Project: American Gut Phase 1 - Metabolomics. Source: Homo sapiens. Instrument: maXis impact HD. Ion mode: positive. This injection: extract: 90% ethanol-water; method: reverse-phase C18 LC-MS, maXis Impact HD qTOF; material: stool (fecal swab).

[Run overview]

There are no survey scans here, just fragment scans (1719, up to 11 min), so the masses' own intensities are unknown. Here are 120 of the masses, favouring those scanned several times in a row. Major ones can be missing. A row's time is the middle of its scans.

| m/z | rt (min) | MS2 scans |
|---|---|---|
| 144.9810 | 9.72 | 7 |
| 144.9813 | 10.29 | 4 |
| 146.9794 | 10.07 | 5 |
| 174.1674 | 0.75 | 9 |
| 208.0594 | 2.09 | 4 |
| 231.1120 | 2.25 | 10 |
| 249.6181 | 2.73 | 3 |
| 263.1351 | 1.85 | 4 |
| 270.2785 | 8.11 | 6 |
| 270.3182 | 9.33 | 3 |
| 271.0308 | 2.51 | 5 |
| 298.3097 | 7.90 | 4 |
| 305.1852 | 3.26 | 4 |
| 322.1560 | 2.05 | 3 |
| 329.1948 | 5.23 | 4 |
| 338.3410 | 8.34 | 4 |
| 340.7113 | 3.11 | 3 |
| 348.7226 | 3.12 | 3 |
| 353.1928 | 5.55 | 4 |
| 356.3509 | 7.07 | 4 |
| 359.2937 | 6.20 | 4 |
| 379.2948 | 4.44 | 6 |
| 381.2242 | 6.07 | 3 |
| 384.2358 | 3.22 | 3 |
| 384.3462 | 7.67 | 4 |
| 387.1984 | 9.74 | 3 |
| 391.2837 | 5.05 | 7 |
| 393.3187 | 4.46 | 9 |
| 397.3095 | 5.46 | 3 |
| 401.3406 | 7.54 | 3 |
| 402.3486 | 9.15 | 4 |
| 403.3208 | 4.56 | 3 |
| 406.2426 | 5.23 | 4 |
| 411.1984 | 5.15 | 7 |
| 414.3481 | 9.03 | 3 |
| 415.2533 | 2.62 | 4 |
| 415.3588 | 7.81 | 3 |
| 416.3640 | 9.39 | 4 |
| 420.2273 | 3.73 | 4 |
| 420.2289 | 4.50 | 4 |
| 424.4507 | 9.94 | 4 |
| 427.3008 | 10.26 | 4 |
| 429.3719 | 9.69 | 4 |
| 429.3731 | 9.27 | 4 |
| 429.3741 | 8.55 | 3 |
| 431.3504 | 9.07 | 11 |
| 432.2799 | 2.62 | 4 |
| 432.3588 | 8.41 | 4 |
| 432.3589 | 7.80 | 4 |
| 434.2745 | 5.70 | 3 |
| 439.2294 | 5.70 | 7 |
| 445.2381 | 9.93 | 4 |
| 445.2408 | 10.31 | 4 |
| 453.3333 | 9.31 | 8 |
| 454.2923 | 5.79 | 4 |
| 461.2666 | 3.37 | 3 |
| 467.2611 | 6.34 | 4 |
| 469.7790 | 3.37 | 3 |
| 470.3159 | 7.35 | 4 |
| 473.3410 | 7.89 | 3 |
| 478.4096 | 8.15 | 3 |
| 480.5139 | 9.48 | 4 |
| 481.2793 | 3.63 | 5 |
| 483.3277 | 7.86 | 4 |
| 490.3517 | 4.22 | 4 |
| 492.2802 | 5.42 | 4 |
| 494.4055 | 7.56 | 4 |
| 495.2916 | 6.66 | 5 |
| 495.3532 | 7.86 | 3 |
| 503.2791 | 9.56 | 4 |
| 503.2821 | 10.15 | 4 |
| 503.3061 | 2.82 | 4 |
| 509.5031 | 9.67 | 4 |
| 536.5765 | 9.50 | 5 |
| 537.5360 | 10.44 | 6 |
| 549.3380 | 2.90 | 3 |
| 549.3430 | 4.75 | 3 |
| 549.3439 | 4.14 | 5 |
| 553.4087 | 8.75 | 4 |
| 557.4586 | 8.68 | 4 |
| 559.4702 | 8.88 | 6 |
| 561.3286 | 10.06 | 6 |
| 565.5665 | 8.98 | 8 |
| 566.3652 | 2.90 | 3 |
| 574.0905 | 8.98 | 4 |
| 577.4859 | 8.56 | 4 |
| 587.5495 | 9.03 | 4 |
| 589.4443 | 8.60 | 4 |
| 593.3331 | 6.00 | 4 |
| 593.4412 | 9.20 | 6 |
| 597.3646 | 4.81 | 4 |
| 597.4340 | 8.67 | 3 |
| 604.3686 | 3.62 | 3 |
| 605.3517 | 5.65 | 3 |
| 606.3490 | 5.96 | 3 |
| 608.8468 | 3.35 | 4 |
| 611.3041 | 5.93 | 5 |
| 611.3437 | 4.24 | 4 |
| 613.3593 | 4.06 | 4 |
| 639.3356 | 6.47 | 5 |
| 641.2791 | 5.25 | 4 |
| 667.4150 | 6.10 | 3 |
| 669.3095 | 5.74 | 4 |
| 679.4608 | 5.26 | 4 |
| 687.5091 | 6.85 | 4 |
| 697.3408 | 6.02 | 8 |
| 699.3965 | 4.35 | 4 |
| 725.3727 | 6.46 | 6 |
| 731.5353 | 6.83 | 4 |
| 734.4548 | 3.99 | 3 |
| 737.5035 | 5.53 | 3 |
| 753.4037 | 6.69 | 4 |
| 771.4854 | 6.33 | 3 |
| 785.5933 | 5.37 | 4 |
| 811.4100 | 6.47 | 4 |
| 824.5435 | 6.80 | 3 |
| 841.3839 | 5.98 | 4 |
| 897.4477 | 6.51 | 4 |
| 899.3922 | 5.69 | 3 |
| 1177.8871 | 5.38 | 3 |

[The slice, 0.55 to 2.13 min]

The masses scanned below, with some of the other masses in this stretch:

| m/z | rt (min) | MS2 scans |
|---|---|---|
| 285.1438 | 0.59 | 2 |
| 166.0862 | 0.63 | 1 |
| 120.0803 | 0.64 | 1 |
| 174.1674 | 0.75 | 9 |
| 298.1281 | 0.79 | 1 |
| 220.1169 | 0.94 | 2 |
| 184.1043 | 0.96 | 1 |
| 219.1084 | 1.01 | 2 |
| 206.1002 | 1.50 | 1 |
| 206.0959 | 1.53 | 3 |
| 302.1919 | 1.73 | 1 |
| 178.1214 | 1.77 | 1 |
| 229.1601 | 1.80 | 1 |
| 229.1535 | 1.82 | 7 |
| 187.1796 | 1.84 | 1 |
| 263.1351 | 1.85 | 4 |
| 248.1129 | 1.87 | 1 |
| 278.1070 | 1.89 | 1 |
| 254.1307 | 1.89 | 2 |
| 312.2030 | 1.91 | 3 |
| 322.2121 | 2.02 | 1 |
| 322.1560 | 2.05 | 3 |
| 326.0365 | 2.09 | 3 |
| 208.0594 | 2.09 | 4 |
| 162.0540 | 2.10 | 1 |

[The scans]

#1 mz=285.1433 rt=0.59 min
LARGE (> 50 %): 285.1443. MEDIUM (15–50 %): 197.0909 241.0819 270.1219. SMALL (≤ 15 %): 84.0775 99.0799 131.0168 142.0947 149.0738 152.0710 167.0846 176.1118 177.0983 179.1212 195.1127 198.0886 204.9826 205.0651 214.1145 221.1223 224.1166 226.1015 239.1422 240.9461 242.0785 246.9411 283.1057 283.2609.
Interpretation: Likely Palythene, CC=CNC1=C(OC)C(=NCC(=O)O)CC(O)(CO)C1 (C13H20N2O5, [M+H]+).

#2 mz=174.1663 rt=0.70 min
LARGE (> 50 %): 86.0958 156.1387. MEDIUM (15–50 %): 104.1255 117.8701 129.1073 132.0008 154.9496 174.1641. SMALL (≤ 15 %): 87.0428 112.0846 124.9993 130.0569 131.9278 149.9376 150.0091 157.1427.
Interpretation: Losses from the precursor: C2H7N to 129.1073. No confident formula. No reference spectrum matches.

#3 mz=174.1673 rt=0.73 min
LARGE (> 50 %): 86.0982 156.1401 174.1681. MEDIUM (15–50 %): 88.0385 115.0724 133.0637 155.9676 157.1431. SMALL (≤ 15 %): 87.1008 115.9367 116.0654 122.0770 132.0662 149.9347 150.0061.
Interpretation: No confident formula. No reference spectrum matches.

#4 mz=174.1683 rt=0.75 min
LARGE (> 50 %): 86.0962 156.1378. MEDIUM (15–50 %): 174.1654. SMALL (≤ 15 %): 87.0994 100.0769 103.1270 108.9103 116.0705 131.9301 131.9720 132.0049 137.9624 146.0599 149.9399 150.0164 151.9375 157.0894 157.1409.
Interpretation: No confident formula. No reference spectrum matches.

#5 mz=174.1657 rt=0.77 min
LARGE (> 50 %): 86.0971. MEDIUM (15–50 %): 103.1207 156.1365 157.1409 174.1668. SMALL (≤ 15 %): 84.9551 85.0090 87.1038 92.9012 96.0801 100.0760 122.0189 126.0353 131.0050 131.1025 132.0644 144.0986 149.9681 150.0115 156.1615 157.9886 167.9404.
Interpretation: No confident formula. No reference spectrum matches.

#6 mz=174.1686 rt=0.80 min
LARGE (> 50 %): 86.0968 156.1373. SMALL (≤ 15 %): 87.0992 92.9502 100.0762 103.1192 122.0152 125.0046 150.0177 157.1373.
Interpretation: No confident formula. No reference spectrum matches.

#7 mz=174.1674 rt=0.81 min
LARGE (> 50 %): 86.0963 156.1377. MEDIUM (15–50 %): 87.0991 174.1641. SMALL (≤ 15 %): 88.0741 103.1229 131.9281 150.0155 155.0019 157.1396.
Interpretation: No confident formula. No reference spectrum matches.

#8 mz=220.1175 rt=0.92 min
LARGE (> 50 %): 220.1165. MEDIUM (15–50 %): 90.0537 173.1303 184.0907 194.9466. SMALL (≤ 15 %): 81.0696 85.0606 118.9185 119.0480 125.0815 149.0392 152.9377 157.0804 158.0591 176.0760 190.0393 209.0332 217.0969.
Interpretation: Ion formula probably C9H18NO5+.

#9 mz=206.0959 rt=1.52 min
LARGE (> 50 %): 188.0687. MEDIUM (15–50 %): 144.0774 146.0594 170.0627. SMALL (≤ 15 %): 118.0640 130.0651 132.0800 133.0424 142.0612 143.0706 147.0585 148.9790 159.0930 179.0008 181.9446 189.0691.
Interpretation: Fragments with one fitting formula: 130.0651 C9H8N+. No confident formula. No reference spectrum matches.

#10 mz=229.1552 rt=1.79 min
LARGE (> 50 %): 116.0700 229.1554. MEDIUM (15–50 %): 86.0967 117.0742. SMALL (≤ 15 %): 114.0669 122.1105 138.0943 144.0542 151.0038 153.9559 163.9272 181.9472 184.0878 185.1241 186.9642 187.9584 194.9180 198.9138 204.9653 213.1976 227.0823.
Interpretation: C11H21N2O3+; most likely C11H20N2O3 as [M+H]+. No structure assigned. (p = 0.92). Likely class: Carboxylic acids and derivatives. This scan alone may not settle the call.
Annotated peaks:
  m/z 229.1554 C11H21N2O3+ precursor
  m/z 116.0700 C5H10NO2+ (loss of C6H11NO)
  m/z 86.0967 C5H12N+ (loss of C6H9NO3)

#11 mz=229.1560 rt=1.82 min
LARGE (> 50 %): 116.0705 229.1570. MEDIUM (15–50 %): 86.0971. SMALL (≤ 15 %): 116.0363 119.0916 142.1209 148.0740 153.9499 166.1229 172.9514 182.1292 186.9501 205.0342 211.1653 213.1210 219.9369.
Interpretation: Fragments with one fitting formula: 166.1229 C10H16NO+, 116.0705 C5H10NO2+, 86.0971 C5H12N+. Tentative formulas, best first: C11H21N2O3+ 0.09. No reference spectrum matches.

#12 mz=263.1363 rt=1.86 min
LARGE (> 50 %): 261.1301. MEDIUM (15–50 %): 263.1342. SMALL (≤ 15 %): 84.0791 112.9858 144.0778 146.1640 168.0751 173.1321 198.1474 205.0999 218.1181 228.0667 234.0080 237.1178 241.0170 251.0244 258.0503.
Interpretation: Ion formula probably C12H20N2NaO3+. This ion alone may not settle the call.

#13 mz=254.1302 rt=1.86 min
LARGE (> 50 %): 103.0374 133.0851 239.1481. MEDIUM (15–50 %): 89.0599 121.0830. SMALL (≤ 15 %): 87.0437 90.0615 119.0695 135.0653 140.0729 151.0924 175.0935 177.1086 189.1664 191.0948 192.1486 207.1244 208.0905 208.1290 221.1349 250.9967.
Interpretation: No confident formula. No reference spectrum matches.

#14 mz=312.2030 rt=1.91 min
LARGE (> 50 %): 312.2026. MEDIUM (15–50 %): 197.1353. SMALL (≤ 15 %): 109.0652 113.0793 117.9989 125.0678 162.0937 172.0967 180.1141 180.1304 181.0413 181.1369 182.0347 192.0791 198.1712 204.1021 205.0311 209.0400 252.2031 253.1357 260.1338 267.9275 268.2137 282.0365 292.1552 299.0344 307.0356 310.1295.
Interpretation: Losses from the precursor: CO2 to 268.2137. Fragments with one fitting formula: 109.0652 C7H9O+. No confident formula. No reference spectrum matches.

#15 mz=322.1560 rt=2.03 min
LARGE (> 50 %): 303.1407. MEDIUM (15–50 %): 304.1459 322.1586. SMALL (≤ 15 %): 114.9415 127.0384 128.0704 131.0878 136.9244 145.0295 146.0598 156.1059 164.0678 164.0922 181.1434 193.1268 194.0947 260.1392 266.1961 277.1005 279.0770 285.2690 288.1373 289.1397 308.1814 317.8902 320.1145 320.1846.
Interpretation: Ion formula probably C19H20N3O2+. This scan alone may not settle the call.

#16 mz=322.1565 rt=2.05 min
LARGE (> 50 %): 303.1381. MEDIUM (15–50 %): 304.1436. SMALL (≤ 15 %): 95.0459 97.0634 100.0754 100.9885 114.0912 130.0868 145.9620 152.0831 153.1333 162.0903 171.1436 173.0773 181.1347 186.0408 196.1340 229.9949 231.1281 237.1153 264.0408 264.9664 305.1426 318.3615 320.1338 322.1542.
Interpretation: Ion formula probably C19H20N3O2+. This scan alone may not settle the call.

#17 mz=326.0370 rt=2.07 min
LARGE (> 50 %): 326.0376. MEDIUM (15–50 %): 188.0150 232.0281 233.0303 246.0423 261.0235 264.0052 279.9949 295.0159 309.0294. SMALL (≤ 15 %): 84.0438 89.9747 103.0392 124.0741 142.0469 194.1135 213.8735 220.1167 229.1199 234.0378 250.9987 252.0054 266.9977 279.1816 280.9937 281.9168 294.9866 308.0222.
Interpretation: Ion formula probably C11H12N5O3S2+. This scan alone may not settle the call.

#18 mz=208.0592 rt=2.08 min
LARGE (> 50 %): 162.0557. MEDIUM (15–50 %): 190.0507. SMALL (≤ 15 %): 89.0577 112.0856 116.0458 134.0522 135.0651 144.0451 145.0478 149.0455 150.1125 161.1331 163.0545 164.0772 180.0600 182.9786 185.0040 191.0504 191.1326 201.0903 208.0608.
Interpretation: Ion formula probably C10H10NO4+. This scan alone may not settle the call.

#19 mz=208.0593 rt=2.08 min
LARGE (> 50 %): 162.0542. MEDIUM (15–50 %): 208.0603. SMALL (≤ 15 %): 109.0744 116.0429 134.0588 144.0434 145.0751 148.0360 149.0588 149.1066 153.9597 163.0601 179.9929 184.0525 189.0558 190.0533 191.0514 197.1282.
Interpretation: C10H10NO4+; most likely C10H9NO4 as [M+H]+. No structure assigned. This scan alone may not settle the call. (p = 0.91).
Annotated peaks:
  m/z 208.0603 C10H10NO4+ precursor
  m/z 162.0542 C9H8NO2+ (loss of CH2O2)
  m/z 134.0588 C8H8NO+ (loss of C2H2O3)

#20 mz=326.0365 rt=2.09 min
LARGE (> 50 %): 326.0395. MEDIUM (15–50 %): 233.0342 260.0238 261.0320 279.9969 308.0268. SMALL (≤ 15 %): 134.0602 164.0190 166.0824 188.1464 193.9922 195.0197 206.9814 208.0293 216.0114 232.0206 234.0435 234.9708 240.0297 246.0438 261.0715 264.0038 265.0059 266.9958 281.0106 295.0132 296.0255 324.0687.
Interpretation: Losses from the precursor: H2O to 308.0268, CH2O to 296.0255. No confident formula. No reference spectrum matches.

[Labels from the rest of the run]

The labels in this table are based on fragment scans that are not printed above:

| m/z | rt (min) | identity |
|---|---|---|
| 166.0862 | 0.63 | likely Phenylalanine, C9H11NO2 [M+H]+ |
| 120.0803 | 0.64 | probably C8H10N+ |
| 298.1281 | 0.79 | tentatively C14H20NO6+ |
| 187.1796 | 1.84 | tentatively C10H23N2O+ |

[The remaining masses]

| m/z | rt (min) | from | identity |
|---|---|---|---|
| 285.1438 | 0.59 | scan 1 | likely Palythene, C13H20N2O5 [M+H]+ |
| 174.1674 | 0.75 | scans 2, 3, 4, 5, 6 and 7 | unlabelled |
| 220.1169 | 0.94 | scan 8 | tentatively C9H18NO5+ |
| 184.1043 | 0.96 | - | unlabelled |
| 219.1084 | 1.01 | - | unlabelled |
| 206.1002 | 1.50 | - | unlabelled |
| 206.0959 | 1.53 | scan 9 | unlabelled |
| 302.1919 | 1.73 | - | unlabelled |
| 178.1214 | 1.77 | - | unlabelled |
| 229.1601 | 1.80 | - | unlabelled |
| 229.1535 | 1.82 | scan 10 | probably C11H20N2O3 [M+H]+ |
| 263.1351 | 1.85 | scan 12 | tentatively C12H20N2NaO3+ |
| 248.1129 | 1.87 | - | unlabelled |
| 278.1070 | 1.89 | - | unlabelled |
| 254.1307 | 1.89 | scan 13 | unlabelled |
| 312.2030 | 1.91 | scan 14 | unlabelled |
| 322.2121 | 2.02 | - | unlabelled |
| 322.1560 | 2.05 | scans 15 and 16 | tentatively C19H20N3O2+ |
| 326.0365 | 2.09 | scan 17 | tentatively C11H12N5O3S2+ |
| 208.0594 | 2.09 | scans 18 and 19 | probably C10H9NO4 [M+H]+ |
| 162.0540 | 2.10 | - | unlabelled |